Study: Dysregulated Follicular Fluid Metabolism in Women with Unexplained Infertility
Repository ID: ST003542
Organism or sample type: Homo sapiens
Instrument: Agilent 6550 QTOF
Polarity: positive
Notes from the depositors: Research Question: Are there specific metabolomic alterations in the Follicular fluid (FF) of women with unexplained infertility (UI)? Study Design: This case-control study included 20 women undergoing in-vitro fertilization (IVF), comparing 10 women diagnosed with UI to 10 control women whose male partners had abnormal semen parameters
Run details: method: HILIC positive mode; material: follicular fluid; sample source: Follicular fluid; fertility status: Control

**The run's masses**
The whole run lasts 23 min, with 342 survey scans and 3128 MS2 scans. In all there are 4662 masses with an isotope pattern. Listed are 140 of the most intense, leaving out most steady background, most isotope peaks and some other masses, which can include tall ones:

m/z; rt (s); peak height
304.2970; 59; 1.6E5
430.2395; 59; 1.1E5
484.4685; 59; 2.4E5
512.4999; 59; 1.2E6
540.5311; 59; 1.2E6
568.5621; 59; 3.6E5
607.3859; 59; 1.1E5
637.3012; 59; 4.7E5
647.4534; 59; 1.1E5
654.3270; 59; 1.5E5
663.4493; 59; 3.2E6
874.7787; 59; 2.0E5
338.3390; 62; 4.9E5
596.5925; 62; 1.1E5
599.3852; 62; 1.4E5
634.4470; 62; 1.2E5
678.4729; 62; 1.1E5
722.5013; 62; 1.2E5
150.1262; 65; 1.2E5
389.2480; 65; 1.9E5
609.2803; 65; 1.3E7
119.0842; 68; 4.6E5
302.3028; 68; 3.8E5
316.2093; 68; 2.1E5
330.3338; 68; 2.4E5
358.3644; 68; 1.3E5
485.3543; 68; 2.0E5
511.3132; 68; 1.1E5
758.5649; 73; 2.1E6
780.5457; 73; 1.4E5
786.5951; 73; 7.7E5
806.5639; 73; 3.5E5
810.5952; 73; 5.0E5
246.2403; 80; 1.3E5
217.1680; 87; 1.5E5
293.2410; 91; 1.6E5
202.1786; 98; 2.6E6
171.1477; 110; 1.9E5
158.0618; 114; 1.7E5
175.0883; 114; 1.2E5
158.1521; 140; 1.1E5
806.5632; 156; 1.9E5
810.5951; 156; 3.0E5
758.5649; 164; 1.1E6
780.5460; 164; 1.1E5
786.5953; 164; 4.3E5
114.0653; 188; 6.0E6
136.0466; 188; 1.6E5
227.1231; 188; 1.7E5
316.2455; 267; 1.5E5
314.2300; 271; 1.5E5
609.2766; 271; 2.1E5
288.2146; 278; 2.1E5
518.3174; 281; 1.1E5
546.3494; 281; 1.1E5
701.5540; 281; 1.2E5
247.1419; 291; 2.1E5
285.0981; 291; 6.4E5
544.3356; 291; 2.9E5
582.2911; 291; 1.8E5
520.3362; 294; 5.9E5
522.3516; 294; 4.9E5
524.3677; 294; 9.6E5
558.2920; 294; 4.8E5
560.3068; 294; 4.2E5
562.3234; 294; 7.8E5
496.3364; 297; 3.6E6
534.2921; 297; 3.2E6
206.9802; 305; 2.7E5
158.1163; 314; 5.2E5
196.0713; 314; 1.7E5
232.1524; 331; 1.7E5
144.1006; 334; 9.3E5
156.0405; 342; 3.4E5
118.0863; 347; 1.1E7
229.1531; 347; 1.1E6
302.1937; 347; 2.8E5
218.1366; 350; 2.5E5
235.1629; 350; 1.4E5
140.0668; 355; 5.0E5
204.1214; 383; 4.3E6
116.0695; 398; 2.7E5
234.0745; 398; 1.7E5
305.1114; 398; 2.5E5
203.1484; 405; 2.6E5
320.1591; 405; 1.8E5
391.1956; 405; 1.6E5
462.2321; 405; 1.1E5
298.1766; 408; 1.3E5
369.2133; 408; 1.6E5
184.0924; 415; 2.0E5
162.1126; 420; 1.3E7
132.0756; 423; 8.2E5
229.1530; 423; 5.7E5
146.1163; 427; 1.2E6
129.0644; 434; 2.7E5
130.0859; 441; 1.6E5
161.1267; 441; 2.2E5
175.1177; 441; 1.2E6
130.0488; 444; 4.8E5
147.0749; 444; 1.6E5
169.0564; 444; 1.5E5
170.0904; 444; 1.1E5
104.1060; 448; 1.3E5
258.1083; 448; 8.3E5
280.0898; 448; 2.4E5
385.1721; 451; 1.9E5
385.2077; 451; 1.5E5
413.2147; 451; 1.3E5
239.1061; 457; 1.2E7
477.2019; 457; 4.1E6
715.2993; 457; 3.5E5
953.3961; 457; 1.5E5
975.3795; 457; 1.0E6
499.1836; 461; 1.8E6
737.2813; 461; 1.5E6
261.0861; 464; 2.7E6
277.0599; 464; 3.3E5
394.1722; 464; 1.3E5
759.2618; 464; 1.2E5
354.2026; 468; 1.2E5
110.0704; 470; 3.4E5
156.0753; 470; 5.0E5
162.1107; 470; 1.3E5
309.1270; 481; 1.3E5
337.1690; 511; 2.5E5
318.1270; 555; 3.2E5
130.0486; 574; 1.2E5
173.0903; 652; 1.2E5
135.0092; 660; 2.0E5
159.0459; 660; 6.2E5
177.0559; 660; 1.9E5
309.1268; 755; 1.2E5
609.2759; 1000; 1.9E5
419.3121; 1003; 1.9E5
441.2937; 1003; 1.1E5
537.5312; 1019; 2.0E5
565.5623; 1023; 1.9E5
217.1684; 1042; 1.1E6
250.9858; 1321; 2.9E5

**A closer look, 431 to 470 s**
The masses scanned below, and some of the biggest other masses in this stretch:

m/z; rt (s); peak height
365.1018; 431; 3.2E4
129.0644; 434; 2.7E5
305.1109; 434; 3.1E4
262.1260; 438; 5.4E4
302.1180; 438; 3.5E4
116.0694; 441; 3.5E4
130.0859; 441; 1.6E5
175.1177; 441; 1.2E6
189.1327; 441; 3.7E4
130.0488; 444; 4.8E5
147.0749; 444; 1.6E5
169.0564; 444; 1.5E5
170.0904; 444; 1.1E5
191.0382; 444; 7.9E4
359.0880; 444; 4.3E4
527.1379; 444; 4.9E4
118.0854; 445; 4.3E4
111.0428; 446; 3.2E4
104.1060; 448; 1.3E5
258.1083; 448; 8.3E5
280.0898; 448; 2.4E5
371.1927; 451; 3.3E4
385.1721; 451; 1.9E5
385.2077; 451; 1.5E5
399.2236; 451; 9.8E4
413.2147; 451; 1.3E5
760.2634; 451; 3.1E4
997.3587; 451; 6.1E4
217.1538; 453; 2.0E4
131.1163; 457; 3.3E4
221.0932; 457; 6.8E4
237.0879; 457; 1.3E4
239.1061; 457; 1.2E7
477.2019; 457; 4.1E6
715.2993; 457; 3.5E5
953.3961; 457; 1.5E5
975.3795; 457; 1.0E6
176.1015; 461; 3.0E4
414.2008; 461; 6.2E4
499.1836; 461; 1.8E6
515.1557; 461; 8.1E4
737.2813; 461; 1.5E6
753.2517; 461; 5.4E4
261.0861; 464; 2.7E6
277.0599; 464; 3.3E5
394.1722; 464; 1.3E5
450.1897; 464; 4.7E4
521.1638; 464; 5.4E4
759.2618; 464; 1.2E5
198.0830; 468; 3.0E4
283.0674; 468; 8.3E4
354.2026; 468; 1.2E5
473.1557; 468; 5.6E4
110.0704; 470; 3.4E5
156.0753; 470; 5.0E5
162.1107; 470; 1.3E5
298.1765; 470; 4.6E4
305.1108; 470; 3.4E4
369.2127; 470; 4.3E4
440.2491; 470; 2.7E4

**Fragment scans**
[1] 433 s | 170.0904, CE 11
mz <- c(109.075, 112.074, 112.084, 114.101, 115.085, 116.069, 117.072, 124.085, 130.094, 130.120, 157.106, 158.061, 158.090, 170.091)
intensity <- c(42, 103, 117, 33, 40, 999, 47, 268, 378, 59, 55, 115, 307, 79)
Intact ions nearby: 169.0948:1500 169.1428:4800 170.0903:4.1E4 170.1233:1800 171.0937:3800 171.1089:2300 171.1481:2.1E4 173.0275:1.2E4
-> C7H12N3O2+; most likely C7H11N3O2 as [M+H]+. No structure assigned. This scan alone may not settle the call. Confidence 0.90.
Ranked candidates:
  1-Methyl-L-histidine, Cn1cnc(CC(N)C(=O)O)c1 as [M+H]+ 0.07
  3-methylhistidine, C[n+]1c[nH]cc1CC(N)C(=O)O as [M+H]+ 0.04
  not listed 0.89
Annotated peaks:
  109.075 C6H9N2+ loss of CH3NO2
  112.074 C6H10NO+ loss of CH2N2O
  115.085 C5H11N2O+ loss of C2HNO
  116.069 C5H10NO2+ loss of C2H2N2
  124.085 C6H10N3+ loss of CH2O2
  170.091 precursor

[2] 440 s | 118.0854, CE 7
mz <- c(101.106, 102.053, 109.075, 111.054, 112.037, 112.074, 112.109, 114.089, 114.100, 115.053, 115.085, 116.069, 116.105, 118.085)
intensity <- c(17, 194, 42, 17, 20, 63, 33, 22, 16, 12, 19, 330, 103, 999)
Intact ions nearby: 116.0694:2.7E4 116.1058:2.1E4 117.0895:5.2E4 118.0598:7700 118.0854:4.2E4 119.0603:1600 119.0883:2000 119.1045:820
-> Composition C5H12NO2+; not identified further.

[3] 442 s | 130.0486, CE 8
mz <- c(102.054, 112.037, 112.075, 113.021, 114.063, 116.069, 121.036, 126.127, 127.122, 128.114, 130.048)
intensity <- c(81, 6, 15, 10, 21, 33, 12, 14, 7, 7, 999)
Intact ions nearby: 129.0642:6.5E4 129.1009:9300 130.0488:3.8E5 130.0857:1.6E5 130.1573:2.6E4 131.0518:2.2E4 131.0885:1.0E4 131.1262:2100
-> Composition C5H8NO3+; not identified further.

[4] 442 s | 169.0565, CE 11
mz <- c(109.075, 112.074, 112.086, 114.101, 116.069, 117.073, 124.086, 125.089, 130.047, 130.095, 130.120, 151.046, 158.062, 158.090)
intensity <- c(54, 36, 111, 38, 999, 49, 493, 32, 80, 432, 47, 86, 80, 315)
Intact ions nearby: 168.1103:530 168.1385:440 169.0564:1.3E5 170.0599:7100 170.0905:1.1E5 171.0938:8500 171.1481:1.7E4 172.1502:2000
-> Best ion formula, uncertain: C5H10N2NaO3+. Another ion of the same compound would help confirm this. Some main peaks are unassigned, so the spectrum may be mixed.

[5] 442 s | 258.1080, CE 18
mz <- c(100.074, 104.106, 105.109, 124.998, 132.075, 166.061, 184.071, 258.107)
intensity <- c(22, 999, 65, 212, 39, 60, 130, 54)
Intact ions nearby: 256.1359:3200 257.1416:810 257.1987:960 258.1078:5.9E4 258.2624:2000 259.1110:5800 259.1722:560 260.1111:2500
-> Composition C8H21NO6P+; not identified further. Confidence 1.00. Class: Glycerophospholipids.
Annotated peaks:
  104.106 C5H14NO+
  124.998 C2H6O4P+
  166.061 C5H13NO3P+ loss of C3H8O3
  184.071 C5H15NO4P+ loss of C3H6O2
  258.107 precursor

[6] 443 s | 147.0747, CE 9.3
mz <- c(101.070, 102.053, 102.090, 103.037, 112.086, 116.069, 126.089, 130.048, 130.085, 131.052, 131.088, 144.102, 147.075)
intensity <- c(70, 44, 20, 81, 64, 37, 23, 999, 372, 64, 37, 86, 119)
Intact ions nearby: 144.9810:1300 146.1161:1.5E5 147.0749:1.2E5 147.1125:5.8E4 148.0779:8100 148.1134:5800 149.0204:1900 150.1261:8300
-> Elutes with scan 4, and together they fit one molecule, C5H10N2O3, as [M+Na]+ there and [M+H]+ here. That would make the ion C5H11N2O3+.
Annotated peaks:
  101.070 C4H9N2O+ loss of CH2O2
  130.048 C5H8NO3+ loss of NH3
  147.075 precursor

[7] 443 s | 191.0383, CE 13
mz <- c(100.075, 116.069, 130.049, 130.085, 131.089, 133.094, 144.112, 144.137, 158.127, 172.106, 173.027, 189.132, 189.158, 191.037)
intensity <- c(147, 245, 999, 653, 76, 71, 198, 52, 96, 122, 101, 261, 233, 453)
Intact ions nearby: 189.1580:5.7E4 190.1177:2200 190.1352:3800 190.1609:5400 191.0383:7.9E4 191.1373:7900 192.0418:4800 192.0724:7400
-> Elutes with scan 4, and together they fit one molecule, C5H10N2O3, as [M+Na]+ there and [M+2Na-H]+ here. From this scan alone: Precursor loses H2O to 173.027.

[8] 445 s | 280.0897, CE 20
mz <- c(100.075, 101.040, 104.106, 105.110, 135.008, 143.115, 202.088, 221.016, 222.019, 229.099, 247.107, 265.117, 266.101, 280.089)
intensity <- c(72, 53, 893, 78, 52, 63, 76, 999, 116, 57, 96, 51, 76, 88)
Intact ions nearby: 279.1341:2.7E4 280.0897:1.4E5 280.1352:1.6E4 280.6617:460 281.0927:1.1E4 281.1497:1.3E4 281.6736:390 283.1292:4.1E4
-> Tentatively Glycero-3-phosphocholine, C[N+](C)(C)CCOP(=O)([O-])OCC(O)CO (C8H20NO6P, [M+Na]+). Confidence 0.58. Class: Glycerophospholipids.
Ranked candidates for C8H20NO6P [M+Na]+:
  Glycero-3-phosphocholine, C[N+](C)(C)CCOP(=O)([O-])OCC(O)CO 0.58
  beta-glycerylphosphocholine, C[N+](C)(C)CCOP(=O)([O-])OC(CO)CO 0.08
  not listed 0.34
Annotated peaks:
  100.075 C5H10NO+
  104.106 C5H14NO+
  221.016 C5H11NaO6P+ loss of C3H9N
  280.089 precursor

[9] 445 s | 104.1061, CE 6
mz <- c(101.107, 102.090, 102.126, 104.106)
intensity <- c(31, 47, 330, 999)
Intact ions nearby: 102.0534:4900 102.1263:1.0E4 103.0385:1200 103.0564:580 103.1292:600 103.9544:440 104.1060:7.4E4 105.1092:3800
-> Appears at about the same time as scan 8, which has this ion among its fragments, so it may be a piece broken off in the ion source. From this scan alone: Best ion formula, uncertain: C5H14NO+. May be an in-source fragment.

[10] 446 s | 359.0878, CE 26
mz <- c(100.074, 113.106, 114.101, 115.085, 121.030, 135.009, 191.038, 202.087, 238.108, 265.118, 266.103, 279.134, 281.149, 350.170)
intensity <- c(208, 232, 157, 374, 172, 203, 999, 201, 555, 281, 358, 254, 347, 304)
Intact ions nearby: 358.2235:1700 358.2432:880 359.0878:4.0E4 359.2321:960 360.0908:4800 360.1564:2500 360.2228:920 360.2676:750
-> Small ions: 115.085 C5H11N2O+, 113.106 C6H13N2+.

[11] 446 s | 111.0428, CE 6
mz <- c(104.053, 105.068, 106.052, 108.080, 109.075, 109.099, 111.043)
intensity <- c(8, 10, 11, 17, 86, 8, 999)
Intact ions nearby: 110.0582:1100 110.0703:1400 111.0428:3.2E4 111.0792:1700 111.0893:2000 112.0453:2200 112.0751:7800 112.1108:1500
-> No confident match or formula.

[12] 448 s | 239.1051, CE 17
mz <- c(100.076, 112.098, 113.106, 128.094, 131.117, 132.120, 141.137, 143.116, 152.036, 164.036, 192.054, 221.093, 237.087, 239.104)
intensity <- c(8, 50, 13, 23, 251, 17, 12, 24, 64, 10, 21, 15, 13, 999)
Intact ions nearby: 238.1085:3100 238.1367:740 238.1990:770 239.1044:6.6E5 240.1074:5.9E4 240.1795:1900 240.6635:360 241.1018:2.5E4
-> Tentative: 4-(2-Hydroxyethyl)-1-piperazineethanesulfonic acid (C8H18N2O4S, [M+H]+), O=S(=O)([O-])CCN1CC[NH+](CCO)CC1, or a close isomer. Class: Organoheterocyclic compounds / Diazinanes.
Annotated peaks:
  131.117 C6H15N2O+
  143.116 C7H15N2O+ loss of CH4O3S
  152.036 C4H10NO3S+ loss of C4H9NO
  164.036 C5H10NO3S+ loss of C3H9NO
  221.093 C8H17N2O3S+ loss of H2O
  239.104 precursor

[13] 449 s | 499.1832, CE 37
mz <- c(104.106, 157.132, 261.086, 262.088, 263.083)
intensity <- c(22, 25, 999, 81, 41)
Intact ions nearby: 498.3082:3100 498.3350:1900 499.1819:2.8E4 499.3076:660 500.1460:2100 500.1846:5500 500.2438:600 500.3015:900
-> Comes out with scan 12, and together they fit one molecule, C8H18N2O4S, as [M+H]+ there and [2M+Na]+ here. The ion is then C16H36N4NaO8S2+.

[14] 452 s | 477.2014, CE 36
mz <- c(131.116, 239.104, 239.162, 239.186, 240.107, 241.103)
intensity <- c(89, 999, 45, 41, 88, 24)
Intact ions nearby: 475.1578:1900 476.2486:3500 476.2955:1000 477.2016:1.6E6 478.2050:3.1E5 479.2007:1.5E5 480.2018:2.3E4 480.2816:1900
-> Comes out with scan 12, and the two masses fit one molecule, C8H18N2O4S, as [M+H]+ there and [2M+H]+ here. The ion is then C16H37N4O8S2+.
Annotated peaks:
  131.116 C6H15N2O+
  239.162 C14H23O3+

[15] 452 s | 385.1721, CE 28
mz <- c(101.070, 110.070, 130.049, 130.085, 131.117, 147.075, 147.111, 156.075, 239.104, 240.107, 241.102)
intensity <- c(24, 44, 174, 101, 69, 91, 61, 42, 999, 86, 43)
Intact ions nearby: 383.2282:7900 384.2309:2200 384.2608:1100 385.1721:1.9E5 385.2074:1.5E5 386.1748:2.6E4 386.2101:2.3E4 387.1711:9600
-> Small ions: 147.111 C6H15N2O2+, 147.075 C5H11N2O3+, 131.117 C6H15N2O+, 130.049 C5H8NO3+. Tentative formulas, best first: C15H26N6O4P+, score 0.11.

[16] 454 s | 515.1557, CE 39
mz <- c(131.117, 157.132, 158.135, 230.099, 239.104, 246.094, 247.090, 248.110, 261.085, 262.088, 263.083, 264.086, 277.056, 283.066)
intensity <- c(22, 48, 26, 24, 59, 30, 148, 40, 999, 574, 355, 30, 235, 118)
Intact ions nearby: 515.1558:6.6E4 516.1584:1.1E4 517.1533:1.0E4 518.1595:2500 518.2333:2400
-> Composition C16H36KN4O8S2+; not identified further. Another ion of the same compound would help confirm this. Confidence 0.93.
Annotated peaks:
  157.132 C8H17N2O+
  262.088 C14H16NO2S+

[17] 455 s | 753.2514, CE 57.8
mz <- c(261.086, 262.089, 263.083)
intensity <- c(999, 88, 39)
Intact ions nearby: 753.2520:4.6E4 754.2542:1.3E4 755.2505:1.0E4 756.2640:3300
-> Tentative formulas, best first: C30H45N2O20+, score 0.09.

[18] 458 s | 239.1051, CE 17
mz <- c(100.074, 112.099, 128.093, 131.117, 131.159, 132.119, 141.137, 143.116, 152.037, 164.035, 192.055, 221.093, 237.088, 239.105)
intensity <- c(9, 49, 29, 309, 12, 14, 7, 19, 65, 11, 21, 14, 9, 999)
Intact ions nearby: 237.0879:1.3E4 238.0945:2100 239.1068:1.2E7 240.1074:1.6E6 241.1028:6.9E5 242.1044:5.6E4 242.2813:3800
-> [M+H]+ of C8H18N2O4S. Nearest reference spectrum 4-(2-Hydroxyethyl)-1-piperazineethanesulfonic acid, N1(CCS(=O)(=O)[O-])CC[NH+](CCO)CC1; the fit is partial, so an isomer is as likely. Compound class: Organoheterocyclic compounds > Diazinanes.
Annotated peaks:
  100.074 C5H10NO+
  131.117 C6H15N2O+
  152.037 C4H10NO3S+ loss of C4H9NO
  221.093 C8H17N2O3S+ loss of H2O
  239.105 precursor

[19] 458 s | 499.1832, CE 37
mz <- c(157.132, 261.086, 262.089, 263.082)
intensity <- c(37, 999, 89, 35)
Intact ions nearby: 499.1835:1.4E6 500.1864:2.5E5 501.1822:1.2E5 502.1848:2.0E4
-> Comes out with scan 12, and together they fit one molecule, C8H18N2O4S, as [M+H]+ there and [2M+Na]+ here. The ion is then C16H36N4NaO8S2+.

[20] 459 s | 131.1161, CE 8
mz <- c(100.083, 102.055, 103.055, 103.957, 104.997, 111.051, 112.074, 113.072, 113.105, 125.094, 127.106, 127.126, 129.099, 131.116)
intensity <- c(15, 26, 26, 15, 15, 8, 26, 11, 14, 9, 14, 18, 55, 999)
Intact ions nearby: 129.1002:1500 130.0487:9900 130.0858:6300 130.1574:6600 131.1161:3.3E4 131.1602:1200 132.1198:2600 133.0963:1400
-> Elutes with scan 12, which has this ion among its fragments, so it may be a piece formed before the scan. From this scan alone: Composition C6H15N2O+; not identified further. May be an in-source fragment.

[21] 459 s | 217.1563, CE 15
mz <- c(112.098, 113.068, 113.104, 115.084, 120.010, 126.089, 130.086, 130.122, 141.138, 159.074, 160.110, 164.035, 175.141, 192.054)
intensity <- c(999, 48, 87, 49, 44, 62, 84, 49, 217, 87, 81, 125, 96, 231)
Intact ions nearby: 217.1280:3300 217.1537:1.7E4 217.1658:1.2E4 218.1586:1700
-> Best ion formula, uncertain: C15H21O+. May be an in-source fragment. Some main peaks are unassigned, so the spectrum may be mixed.

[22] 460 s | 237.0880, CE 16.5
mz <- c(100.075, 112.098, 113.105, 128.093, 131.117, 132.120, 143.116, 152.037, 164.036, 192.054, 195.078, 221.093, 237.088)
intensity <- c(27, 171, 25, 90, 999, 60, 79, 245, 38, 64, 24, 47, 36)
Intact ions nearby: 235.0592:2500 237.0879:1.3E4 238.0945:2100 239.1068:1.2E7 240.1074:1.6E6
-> Best ion formula, uncertain: C16H13O2+. May be an in-source fragment. Some main peaks are unassigned, so the spectrum may be mixed.

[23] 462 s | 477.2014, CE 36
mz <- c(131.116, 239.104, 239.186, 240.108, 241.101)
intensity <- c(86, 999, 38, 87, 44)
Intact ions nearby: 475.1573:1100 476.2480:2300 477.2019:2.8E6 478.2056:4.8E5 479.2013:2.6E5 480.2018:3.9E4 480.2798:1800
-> This mass peaks at the same time as that of scan 12, and together they fit one molecule, C8H18N2O4S, as [M+H]+ there and [2M+H]+ here. That would make the ion C16H37N4O8S2+.
Annotated peaks:
  131.116 C6H15N2O+

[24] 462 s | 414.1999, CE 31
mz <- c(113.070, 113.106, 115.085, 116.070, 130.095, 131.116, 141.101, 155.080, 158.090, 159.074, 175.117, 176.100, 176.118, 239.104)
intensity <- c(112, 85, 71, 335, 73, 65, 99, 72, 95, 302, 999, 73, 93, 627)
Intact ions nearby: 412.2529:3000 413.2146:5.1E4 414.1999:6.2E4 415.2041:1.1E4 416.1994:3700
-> Small ions: 159.074 C6H11N2O3+, 116.070 C5H10NO2+, 115.085 C5H11N2O+, 113.106 C6H13N2+, 113.070 C5H9N2O+.

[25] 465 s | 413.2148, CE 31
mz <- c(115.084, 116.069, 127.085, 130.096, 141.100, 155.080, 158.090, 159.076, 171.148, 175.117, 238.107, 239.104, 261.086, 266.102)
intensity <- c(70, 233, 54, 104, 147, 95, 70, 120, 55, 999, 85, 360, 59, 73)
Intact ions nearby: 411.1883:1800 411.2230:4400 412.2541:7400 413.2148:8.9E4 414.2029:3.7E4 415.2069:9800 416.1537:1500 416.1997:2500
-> Small ions: 171.148 C9H19N2O+, 130.096 C5H12N3O+, 116.069 C5H10NO2+. Tentative formulas, best first: C22H29N4O4+, score 0.28.

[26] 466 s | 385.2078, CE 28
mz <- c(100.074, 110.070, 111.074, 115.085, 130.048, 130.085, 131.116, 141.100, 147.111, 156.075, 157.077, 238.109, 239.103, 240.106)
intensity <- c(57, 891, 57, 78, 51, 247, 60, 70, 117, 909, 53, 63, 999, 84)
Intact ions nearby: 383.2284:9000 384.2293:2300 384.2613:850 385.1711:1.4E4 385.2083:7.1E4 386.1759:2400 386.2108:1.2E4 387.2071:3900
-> Small ions: 156.075 C6H10N3O2+, 147.111 C6H15N2O2+, 130.048 C5H8NO3+, 115.085 C5H11N2O+, 110.070 C5H8N3+. Commonly read as 110.070 (histidine immonium), though other structures fit.

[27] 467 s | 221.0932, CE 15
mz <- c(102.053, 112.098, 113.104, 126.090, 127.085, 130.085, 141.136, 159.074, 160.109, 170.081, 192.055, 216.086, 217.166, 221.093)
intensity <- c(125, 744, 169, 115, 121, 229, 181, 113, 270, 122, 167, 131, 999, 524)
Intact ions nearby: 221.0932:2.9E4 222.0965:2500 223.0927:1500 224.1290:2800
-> Best ion formula, uncertain: C8H17N2O3S+. This scan alone may not settle the call. Confidence 0.81.
Annotated peaks:
  102.053 C4H8NO2+
  126.090 C7H12NO+ loss of CH5NO2S
  127.085 C6H11N2O+ loss of C2H6O2S
  130.085 C6H12NO2+ loss of C2H5NOS
  141.136 C8H17N2+ loss of SO3
  170.081 C8H12NO3+
  221.093 precursor

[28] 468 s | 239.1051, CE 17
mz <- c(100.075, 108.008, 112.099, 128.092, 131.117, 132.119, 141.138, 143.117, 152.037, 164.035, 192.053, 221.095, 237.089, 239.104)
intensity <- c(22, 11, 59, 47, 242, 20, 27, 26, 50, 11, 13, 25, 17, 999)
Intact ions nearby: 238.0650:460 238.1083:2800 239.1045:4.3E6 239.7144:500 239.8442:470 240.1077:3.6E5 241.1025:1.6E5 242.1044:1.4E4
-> Likely 4-(2-Hydroxyethyl)-1-piperazineethanesulfonic acid, O=S(=O)(O)CCN1CCN(CCO)CC1 or a close isomer (C8H18N2O4S, [M+H]+). Confidence 0.71. Class: Diazinanes.
Ranked candidates for C8H18N2O4S [M+H]+:
  4-(2-Hydroxyethyl)-1-piperazineethanesulfonic acid, O=S(=O)(O)CCN1CCN(CCO)CC1 0.43
  not listed 0.57
Annotated peaks:
  100.075 C5H10NO+
  131.117 C6H15N2O+
  141.138 C8H17N2+ loss of H2O4S
  143.117 C7H15N2O+ loss of CH4O3S
  152.037 C4H10NO3S+ loss of C4H9NO
  239.104 precursor

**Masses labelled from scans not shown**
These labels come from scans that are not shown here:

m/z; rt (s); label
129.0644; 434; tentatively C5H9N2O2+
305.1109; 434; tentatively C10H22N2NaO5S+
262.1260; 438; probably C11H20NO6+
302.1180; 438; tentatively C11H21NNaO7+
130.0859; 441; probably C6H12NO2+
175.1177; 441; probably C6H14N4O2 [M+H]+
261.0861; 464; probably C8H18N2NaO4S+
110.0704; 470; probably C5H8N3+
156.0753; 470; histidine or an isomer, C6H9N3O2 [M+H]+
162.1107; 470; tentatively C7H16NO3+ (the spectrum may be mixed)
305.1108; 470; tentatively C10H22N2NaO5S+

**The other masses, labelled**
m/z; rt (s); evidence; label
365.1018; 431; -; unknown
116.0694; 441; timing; probably an in-source fragment of the molecule that gives 170.0904 (C7H11N3O2)
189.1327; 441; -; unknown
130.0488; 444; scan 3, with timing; probably [M+H-NH3]+ of the molecule that gives 147.0749 (tentatively C5H10N2O3)
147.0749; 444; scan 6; tentatively C5H11N2O3+, which with 169.0564, 191.0382 and 130.0488 fits [M+H]+ of C5H10N2O3
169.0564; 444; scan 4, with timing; probably [M+Na]+ of the molecule that gives 147.0749 (tentatively C5H10N2O3)
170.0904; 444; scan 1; probably C7H11N3O2 [M+H]+
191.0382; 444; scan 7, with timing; probably [M+2Na-H]+ of the molecule that gives 147.0749 (tentatively C5H10N2O3)
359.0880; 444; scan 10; unknown
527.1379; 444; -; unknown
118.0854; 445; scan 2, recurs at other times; probably C5H12NO2+ (perhaps background, or a peak's tail)
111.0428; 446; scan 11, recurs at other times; unknown (perhaps background, or a peak's tail)
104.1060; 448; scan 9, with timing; C5H14NO+, probably an in-source fragment of the molecule that gives 280.0898 (tentatively Glycero-3-phosphocholine)
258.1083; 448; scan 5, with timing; probably [M+H]+ of the molecule that gives 280.0898 (tentatively Glycero-3-phosphocholine)
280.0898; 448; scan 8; tentatively Glycero-3-phosphocholine, C8H20NO6P [M+Na]+
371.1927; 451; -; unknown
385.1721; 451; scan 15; unknown
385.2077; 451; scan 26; unknown
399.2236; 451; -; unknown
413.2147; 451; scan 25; unknown
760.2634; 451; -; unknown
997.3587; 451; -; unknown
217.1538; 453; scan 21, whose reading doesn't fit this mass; unknown
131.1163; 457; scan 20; probably C6H15N2O+
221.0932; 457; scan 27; tentatively C8H17N2O3S+
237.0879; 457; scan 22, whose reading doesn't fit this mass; unknown
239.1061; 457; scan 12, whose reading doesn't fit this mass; unknown
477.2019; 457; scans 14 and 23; C16H37N4O8S2+, which with 499.1836, 515.1557, 953.3961 and 975.3795 fits [M+H]+ of C16H36N4O8S2
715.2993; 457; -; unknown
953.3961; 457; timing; probably [2M+H]+ of the molecule that gives 477.2019 (C16H36N4O8S2)
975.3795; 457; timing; probably [2M+Na]+ of the molecule that gives 477.2019 (C16H36N4O8S2)
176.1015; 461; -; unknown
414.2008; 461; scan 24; unknown
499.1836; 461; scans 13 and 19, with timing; probably [M+Na]+ of the molecule that gives 477.2019 (C16H36N4O8S2)
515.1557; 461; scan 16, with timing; probably [M+K]+ of the molecule that gives 477.2019 (C16H36N4O8S2)
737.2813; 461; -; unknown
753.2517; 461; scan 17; unknown
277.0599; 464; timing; probably [M+K]+ of the molecule that gives 261.0861 (C8H18N2O4S)
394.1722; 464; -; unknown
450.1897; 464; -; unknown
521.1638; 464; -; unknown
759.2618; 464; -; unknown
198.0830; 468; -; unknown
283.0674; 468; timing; probably [M+2Na-H]+ of the molecule that gives 261.0861 (C8H18N2O4S)
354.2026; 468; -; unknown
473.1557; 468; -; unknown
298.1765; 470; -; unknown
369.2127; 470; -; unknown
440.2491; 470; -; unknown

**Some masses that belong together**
- At 444 s, 2 masses probably come from one molecule, C7H11N3O2: 170.0904 [M+H]+ and 116.0694 fragment.
- At 444 s, 4 masses probably come from one molecule, C5H10N2O3: 147.0749 [M+H]+, 169.0564 [M+Na]+, 191.0382 [M+2Na-H]+ and 130.0488 [M+H-NH3]+.
- At 448 s, 3 masses probably come from one molecule, tentatively Glycero-3-phosphocholine (C8H20NO6P): 280.0898 [M+Na]+, 258.1083 [M+H]+ and 104.1060 fragment.
- At 457 s, 5 masses probably come from one molecule, C16H36N4O8S2: 477.2019 [M+H]+, 499.1836 [M+Na]+, 515.1557 [M+K]+, 953.3961 [2M+H]+ and 975.3795 [2M+Na]+.
- At 464 s, 3 masses probably come from one molecule, C8H18N2O4S: 261.0861 [M+Na]+, 277.0599 [M+K]+ and 283.0674 [M+2Na-H]+.